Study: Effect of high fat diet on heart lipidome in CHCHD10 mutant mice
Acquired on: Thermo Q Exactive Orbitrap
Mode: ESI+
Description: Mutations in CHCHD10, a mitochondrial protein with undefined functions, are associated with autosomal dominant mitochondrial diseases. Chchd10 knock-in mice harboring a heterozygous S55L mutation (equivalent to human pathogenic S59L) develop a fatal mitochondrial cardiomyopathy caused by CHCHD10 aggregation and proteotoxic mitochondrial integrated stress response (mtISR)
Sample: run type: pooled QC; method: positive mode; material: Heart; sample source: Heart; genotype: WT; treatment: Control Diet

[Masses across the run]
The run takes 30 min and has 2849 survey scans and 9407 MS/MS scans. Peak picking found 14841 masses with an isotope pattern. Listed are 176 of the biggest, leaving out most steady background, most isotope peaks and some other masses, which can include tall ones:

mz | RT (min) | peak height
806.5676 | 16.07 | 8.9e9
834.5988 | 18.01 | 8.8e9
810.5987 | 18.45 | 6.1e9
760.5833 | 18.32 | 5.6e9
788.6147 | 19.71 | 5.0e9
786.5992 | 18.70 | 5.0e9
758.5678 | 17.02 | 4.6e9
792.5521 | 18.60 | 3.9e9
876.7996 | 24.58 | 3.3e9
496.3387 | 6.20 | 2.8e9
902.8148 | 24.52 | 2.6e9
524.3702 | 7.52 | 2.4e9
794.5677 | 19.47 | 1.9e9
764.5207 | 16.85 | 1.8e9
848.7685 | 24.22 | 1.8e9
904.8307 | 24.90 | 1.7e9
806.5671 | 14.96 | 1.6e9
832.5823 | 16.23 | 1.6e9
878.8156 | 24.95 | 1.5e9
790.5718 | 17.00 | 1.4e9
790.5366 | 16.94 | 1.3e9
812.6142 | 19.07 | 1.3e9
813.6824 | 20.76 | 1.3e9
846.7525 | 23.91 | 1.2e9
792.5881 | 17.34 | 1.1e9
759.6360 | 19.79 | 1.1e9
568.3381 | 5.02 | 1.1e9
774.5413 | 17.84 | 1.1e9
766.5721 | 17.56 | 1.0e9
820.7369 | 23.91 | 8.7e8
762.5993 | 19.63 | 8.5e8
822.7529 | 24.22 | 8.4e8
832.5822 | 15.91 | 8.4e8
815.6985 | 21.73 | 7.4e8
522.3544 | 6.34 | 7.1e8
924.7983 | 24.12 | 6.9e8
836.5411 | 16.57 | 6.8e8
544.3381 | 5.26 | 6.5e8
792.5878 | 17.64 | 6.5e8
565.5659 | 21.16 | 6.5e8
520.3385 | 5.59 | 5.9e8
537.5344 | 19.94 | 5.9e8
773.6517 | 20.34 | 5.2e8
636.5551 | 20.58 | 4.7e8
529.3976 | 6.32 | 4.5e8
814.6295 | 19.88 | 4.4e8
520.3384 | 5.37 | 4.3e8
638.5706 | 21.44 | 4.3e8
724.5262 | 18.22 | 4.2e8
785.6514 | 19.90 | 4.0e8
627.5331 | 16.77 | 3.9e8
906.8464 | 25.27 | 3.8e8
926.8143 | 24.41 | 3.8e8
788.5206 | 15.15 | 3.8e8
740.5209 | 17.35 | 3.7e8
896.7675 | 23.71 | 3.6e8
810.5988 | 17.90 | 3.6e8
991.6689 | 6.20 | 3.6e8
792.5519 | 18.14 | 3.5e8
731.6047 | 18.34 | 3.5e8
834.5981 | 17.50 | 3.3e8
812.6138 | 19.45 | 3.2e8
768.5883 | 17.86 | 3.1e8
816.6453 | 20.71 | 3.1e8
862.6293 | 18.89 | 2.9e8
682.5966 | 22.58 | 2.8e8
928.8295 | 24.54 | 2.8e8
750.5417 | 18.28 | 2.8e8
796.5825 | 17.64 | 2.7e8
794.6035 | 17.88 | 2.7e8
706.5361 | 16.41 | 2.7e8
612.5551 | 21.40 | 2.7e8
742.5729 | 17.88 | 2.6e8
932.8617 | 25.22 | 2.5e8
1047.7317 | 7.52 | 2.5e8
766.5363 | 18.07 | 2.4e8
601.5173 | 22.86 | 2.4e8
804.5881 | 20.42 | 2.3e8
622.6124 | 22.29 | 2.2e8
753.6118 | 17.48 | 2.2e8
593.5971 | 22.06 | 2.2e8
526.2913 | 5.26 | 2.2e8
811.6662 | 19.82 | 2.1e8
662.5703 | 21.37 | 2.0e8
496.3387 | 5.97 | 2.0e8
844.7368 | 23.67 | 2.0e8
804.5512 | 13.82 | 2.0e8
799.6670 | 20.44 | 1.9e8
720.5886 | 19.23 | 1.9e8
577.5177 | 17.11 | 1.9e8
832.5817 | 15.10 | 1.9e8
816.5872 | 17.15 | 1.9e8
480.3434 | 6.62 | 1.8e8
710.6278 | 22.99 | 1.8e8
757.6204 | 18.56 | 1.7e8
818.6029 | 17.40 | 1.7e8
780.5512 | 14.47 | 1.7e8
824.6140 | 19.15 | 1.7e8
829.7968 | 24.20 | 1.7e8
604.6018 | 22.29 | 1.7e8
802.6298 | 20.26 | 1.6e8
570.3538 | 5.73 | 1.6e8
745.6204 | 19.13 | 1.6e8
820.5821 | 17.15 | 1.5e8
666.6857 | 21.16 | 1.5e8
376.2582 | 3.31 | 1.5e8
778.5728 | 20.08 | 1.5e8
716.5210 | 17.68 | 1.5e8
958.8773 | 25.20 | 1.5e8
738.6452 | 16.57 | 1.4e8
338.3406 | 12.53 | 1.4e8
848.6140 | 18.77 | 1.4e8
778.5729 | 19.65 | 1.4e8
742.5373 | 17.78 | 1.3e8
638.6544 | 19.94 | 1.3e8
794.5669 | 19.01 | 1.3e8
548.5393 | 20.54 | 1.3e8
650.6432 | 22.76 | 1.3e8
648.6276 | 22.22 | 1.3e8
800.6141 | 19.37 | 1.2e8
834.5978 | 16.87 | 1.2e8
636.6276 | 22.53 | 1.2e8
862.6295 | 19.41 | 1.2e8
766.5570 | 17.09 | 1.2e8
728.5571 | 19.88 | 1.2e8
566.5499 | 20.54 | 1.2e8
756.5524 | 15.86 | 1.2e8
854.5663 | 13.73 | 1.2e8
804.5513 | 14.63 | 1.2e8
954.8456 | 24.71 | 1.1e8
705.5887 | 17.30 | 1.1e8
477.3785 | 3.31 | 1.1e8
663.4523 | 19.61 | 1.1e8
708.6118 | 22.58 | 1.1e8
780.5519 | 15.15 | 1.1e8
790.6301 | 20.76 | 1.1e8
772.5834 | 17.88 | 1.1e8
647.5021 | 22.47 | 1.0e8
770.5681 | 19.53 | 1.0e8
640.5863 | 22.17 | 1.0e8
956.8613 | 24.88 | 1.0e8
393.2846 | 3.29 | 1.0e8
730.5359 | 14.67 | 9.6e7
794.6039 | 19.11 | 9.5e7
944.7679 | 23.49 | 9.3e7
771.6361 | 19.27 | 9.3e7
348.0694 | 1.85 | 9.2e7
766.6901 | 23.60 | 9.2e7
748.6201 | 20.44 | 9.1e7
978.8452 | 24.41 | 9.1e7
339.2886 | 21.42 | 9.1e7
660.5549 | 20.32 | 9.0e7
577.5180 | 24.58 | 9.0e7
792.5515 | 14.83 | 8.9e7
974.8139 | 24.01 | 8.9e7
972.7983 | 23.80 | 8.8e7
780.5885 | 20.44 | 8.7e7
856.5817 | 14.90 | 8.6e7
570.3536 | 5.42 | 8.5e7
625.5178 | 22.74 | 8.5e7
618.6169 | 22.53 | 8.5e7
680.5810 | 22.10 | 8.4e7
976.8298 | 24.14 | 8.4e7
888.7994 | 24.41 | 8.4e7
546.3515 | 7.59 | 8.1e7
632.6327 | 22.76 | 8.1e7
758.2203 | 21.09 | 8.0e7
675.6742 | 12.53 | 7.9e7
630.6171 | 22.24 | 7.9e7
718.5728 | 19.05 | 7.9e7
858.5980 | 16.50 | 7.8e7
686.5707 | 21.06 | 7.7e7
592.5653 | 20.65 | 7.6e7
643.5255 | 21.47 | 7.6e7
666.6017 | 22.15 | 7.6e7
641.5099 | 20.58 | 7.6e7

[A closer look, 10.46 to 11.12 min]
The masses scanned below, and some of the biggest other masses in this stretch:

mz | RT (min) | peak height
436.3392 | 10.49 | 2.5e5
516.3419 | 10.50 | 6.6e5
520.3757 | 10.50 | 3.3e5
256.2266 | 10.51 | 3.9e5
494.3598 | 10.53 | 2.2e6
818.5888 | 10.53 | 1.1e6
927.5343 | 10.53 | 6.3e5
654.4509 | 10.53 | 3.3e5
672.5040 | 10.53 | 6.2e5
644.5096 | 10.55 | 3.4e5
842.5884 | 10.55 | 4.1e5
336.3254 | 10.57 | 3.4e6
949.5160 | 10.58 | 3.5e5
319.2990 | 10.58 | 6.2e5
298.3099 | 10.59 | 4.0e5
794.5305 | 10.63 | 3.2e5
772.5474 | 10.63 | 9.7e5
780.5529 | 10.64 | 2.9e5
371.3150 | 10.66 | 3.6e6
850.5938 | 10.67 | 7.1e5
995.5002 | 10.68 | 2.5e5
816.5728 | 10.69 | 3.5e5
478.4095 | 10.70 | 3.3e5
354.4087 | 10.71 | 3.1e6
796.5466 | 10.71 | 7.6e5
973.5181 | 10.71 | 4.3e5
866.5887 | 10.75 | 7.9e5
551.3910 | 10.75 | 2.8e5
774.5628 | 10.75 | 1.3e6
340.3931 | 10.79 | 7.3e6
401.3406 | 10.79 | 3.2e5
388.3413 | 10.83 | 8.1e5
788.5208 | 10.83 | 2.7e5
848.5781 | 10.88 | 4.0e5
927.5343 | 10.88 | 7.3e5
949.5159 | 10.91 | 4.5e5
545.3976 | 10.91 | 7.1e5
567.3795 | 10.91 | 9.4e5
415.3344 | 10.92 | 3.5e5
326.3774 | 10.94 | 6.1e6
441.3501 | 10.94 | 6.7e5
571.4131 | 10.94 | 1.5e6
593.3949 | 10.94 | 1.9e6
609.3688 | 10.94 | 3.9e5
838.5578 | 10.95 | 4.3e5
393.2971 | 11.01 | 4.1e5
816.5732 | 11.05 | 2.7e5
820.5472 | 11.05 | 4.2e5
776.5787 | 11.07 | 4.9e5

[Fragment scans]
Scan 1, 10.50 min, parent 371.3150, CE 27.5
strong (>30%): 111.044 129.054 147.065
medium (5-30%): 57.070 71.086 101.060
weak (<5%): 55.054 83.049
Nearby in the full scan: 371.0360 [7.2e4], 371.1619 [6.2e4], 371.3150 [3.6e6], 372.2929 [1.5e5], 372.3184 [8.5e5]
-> Di(2-ethylhexyl) adipate, C22H42O4, [M+H]+, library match (level 2). SMILES CCCCC(CC)COC(=O)CCCCC(=O)OCC(CC)CCCC. (Lipids and lipid-like molecules / Fatty Acyls).
Peak formulas, by exact mass: 55.054 C4H7+; 57.070 C4H9+ from *CCCC; 71.086 C5H11+; 101.060 C5H9O2+; 111.044 C6H7O2+; 129.054 C6H9O3+; 147.065 C6H11O4+

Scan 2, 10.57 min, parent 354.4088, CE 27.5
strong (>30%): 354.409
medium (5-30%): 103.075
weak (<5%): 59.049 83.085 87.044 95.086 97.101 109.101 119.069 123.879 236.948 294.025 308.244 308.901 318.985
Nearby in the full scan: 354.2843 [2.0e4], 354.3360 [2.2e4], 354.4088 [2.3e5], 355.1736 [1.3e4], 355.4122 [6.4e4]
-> Low-mass fragments fit 103.075 C5H11O2+, 87.044 C4H7O2+, 59.049 C3H7O+. No formula scored well. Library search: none.

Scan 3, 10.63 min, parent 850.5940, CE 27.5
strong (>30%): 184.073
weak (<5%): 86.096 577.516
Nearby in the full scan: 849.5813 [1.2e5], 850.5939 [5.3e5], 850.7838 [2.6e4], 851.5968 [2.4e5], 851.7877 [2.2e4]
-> Probably PC 40:6;O, C48H84NO9P, as [M+H]+. Confidence 0.71.

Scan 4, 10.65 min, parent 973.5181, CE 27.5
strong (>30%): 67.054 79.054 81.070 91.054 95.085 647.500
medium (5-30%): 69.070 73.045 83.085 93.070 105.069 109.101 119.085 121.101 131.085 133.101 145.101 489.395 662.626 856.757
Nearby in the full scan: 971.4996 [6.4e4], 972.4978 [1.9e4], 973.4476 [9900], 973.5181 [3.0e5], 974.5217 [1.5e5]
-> Low-mass fragments fit 145.101 C11H13+, 133.101 C10H13+, 121.101 C9H13+, 119.085 C9H11+, 109.101 C8H13+, 105.069 C8H9+, 95.085 C7H11+, 93.070 C7H9+, 91.054 C7H7+, 83.085 C6H11+, 81.070 C6H9+, 79.054 C6H7+, 69.070 C5H9+, 67.054 C5H7+. No formula scored well. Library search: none.

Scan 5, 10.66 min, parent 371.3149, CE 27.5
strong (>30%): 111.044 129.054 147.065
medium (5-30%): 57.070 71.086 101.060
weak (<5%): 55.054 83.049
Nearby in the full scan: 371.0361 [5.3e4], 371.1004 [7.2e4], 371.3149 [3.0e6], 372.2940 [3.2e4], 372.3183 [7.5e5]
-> Putatively Di(2-ethylhexyl) adipate (C22H42O4, [M+H]+): O(CC(CC)CCCC)C(=O)CCCCC(=O)OCC(CC)CCCC. (Lipids and lipid-like molecules > Fatty Acyls).
Peak formulas, by exact mass: 55.054 C4H7+; 57.070 C4H9+ from *CCCC; 71.086 C5H11+; 101.060 C5H9O2+; 111.044 C6H7O2+; 129.054 C6H9O3+; 147.065 C6H11O4+

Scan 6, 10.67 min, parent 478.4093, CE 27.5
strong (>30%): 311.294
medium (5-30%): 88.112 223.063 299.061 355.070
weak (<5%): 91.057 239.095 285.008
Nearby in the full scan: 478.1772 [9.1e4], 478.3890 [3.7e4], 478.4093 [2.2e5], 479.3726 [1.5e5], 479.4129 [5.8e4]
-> Low-mass fragments fit 88.112 C5H14N+. Candidate ion formulas, none certain: C26H56NO6+ 0.19. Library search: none.

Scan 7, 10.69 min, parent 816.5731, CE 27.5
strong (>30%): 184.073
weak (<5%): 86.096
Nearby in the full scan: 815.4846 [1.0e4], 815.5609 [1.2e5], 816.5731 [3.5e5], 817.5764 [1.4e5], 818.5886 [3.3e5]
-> Best ion formula, uncertain: C44H83NO10P+. Confidence 0.81. Class: Glycerophospholipids.
Peak formulas, by exact mass: 86.096 C5H12N+

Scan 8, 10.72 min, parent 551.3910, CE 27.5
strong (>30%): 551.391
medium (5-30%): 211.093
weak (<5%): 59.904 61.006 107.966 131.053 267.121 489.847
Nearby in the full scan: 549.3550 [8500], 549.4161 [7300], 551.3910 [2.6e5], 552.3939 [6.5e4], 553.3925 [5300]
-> Best ion formula, uncertain: C30H56NaO7+.
Peak formulas, by exact mass: 211.093 C9H16NaO4+; 267.121 C14H19O5+; 551.391 C30H56NaO7+ (precursor)

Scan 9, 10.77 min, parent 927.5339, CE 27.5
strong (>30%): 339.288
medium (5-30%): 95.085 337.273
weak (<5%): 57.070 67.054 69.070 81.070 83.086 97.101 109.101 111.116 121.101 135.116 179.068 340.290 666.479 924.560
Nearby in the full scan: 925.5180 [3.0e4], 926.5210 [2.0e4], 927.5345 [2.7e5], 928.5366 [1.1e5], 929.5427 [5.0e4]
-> [M+H]+ of C45H84O15P2; a weak lead is CCCCCC=CC=CCCCCCCCCC(=O)OCC(O)COP(=O)(O)OCC(O)COP(=O)(O)OCC(O)COC(=O)CCCCCCCCCC=CCCCCCC or something close to it. Confidence 0.50.
Peak formulas, by exact mass: 95.085 C7H11+; 337.273 C21H37O3+; 339.288 C21H39O3+

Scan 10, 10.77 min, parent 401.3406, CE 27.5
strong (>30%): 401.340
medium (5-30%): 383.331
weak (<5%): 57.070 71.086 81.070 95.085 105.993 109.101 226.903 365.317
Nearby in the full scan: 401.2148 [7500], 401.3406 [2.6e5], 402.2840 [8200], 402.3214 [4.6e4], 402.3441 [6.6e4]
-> Composition C27H45O2+; not identified further. Confidence 1.00. Class: Steroids and steroid derivatives.
Peak formulas, by exact mass: 57.070 C4H9+; 71.086 C5H11+; 81.070 C6H9+; 95.085 C7H11+; 109.101 C8H13+; 383.331 C27H43O+ (loss of H2O); 401.340 C27H45O2+ (precursor)

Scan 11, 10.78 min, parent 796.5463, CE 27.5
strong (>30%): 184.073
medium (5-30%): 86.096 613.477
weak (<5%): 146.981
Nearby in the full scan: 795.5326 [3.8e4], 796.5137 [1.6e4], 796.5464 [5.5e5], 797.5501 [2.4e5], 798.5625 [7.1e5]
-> Ion C44H79NO9P+, likely [M+H]+ of C44H78NO9P; structure open. A better scan would help confirm this. Confidence 0.80.
Peak formulas, by exact mass: 86.096 C5H12N+; 613.477 C32H70O8P+

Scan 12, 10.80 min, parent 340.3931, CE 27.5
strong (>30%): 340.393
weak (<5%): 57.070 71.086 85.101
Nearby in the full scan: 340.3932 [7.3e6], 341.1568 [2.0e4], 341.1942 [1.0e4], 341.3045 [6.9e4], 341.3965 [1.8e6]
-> Composition C23H50N+; not identified further. Confidence 0.95. Class: Organonitrogen compounds.
Peak formulas, by exact mass: 57.070 C4H9+; 71.086 C5H11+; 85.101 C6H13+; 340.393 C23H50N+ (precursor)

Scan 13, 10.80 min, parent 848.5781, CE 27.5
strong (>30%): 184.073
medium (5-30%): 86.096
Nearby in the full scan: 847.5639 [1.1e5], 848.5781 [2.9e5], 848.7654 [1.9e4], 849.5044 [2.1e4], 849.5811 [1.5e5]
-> Best ion formula, uncertain: C48H83NO9P+. Confidence 0.81. Class: Glycerophospholipids.
Peak formulas, by exact mass: 86.096 C5H12N+

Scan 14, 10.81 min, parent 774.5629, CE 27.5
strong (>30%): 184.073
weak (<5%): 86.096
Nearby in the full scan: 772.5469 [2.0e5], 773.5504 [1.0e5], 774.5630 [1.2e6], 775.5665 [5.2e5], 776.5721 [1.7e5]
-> Ion C42H81NO9P+, likely [M+H]+ of C42H80NO9P; structure open. Confidence 0.85.

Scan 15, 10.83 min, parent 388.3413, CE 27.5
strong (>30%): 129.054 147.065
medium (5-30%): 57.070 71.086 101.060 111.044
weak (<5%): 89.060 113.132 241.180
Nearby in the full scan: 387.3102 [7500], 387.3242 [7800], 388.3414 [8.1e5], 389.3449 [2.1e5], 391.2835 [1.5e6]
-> Composition C22H46NO4+; not identified further. Confidence 1.00.
Peak formulas, by exact mass: 57.070 C4H9+; 71.086 C5H11+; 101.060 C5H9O2+; 111.044 C6H7O2+; 129.054 C6H9O3+; 147.065 C6H11O4+

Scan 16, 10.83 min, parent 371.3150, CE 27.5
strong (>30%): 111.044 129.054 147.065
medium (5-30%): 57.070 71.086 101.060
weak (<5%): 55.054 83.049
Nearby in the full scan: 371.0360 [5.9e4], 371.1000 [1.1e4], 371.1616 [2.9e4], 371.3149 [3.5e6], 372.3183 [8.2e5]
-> Neutral formula C22H42O4 ([M+H]+); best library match Di(2-ethylhexyl) adipate, SMILES CCCCC(CC)COC(=O)CCCCC(=O)OCC(CC)CCCC. (Lipids and lipid-like molecules / Fatty Acyls).
Peak formulas, by exact mass: 55.054 C4H7+; 57.070 C4H9+ from *CCCC; 71.086 C5H11+; 101.060 C5H9O2+; 111.044 C6H7O2+; 129.054 C6H9O3+; 147.065 C6H11O4+

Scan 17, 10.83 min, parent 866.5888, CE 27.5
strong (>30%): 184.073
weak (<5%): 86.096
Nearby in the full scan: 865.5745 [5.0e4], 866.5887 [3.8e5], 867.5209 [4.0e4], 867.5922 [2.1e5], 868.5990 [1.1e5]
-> [M]+ of C48H85NO10P; a weak lead is PC(MonoMe(11,5)/MonoMe(9,5)), CCCCCc1cc(C)c(CCCCCCCCCCC(=O)OCC(COP(=O)(O)OCC[N+](C)(C)C)OC(=O)CCCCCCCCc2oc(CCCCC)cc2C)o1 or something close to it. Confidence 0.52. Class: Glycerophospholipids.
Peak formulas, by exact mass: 86.096 C5H12N+

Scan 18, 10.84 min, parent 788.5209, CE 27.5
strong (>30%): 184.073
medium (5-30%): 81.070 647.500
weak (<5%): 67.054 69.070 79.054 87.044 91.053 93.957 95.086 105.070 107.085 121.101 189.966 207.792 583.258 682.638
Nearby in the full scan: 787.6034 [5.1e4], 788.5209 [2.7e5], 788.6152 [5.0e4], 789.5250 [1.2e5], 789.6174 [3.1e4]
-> Composition C45H75NO8P+; not identified further. Confidence 1.00.
Peak formulas, by exact mass: 81.070 C6H9+

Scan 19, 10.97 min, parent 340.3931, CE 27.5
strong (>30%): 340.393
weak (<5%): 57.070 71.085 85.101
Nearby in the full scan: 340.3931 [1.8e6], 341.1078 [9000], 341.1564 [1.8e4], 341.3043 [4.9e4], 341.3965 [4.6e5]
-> Composition C23H50N+; not identified further. Confidence 0.95.
Peak formulas, by exact mass: 57.070 C4H9+; 71.085 C5H11+; 85.101 C6H13+; 340.393 C23H50N+ (precursor)

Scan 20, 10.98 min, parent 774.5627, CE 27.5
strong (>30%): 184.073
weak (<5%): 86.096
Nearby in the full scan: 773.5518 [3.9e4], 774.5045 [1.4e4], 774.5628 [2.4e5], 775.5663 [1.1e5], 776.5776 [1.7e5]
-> Ion C42H81NO9P+, likely [M+H]+ of C42H80NO9P; structure open. Confidence 0.85. Class: Glycerophospholipids.
Peak formulas, by exact mass: 86.096 C5H12N+

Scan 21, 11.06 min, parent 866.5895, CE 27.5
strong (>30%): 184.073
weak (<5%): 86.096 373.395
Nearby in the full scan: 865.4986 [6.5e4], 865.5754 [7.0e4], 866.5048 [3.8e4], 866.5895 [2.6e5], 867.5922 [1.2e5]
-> Best ion formula, uncertain: C48H85NO10P+. Confidence 0.71.

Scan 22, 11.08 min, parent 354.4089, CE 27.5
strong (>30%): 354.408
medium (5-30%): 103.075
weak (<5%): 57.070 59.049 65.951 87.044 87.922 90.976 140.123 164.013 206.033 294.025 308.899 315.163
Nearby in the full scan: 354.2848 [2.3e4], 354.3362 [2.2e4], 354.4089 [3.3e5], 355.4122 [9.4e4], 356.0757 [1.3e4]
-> Low-mass fragments fit 103.075 C5H11O2+, 87.044 C4H7O2+, 59.049 C3H7O+. No formula scored well. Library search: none.

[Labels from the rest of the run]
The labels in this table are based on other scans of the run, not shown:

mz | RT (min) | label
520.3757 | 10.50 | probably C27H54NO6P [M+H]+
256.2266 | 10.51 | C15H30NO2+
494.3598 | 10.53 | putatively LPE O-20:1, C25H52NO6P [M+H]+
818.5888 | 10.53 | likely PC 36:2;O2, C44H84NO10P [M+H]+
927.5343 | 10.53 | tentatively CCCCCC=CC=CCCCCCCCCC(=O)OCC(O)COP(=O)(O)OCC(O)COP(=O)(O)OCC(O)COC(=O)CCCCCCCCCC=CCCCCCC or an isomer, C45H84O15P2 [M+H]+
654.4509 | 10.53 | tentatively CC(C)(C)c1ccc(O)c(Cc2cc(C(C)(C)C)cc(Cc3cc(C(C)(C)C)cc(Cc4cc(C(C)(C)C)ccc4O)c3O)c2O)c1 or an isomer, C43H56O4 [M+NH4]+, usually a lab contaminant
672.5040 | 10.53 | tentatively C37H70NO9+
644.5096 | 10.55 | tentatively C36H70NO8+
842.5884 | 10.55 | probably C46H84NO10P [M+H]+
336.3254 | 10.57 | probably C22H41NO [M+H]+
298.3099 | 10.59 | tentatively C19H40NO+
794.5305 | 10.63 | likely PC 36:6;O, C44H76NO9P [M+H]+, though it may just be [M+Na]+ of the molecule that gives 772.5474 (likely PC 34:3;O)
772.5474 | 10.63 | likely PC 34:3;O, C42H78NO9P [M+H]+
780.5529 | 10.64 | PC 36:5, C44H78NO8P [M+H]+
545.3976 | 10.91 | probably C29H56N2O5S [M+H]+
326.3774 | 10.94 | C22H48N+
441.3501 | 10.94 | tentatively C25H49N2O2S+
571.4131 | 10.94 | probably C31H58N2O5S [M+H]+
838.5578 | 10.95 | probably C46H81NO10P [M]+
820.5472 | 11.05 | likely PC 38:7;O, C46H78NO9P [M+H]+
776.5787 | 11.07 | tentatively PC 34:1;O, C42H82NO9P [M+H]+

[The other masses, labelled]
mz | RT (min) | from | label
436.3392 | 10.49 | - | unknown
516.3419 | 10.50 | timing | probably [M+Na]+ of the molecule that gives 494.3598 (putatively LPE O-20:1)
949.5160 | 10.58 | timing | probably [M+Na]+ of the molecule that gives 927.5343 (C45H84O15P2)
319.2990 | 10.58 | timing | probably [M+H-NH3]+ of the molecule that gives 336.3254 (C22H41NO)
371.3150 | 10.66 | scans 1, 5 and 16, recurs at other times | putatively Di(2-ethylhexyl) adipate, C22H42O4 [M+H]+, usually a lab contaminant (perhaps background, or a peak's tail)
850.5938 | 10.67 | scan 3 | likely PC 40:6;O, C48H84NO9P [M+H]+
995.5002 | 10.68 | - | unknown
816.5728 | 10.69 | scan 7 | tentatively C44H83NO10P+
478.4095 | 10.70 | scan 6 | unknown
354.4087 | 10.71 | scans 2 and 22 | unknown
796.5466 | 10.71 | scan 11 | probably C44H78NO9P [M+H]+
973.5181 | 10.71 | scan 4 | unknown
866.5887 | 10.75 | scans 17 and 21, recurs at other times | tentatively PC(MonoMe(11,5)/MonoMe(9,5)) or an isomer, C48H85NO10P [M]+ (perhaps background, or a peak's tail)
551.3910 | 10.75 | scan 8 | tentatively C30H56NaO7+
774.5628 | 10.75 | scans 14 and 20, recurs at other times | probably C42H80NO9P [M+H]+ (perhaps background, or a peak's tail)
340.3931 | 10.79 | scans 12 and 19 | C23H50N+
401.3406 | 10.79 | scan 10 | C27H45O2+
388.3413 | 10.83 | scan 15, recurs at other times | C22H46NO4+ (perhaps background, or a peak's tail)
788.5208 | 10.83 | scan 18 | C45H75NO8P+
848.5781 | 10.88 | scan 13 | tentatively C48H83NO9P+
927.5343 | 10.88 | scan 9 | tentatively CCCCCC=CC=CCCCCCCCCC(=O)OCC(O)COP(=O)(O)OCC(O)COP(=O)(O)OCC(O)COC(=O)CCCCCCCCCC=CCCCCCC or an isomer, C45H84O15P2 [M+H]+
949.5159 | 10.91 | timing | probably [M+Na]+ of the molecule that gives 927.5343 (C45H84O15P2)
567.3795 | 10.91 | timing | probably [M+Na]+ of the molecule that gives 545.3976 (C29H56N2O5S)
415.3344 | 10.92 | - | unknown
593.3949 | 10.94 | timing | probably [M+Na]+ of the molecule that gives 571.4131 (C31H58N2O5S)
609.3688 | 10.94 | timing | probably [M+K]+ of the molecule that gives 571.4131 (C31H58N2O5S)
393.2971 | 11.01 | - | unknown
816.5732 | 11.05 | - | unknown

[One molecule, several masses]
- At 10.53 min, 2 masses probably come from one molecule, putatively LPE O-20:1 (C25H52NO6P): 494.3598 [M+H]+ and 516.3419 [M+Na]+.
- At 10.53 min, 2 masses probably come from one molecule, tentatively CCCCCC=CC=CCCCCCCCCC(=O)OCC(O)COP(=O)(O)OCC(O)COP(=O)(O)OCC(O)COC(=O)CCCCCCCCCC=CCCCCCC or an isomer (C45H84O15P2): 927.5343 [M+H]+ and 949.5160 [M+Na]+.
- At 10.57 min, 2 masses probably come from one molecule, C22H41NO: 336.3254 [M+H]+ and 319.2990 [M+H-NH3]+.
- At 10.88 min, 2 masses probably come from one molecule, tentatively CCCCCC=CC=CCCCCCCCCC(=O)OCC(O)COP(=O)(O)OCC(O)COP(=O)(O)OCC(O)COC(=O)CCCCCCCCCC=CCCCCCC or an isomer (C45H84O15P2): 927.5343 [M+H]+ and 949.5159 [M+Na]+.
- At 10.91 min, 2 masses probably come from one molecule, C29H56N2O5S: 545.3976 [M+H]+ and 567.3795 [M+Na]+.
- At 10.94 min, 3 masses probably come from one molecule, C31H58N2O5S: 571.4131 [M+H]+, 593.3949 [M+Na]+ and 609.3688 [M+K]+.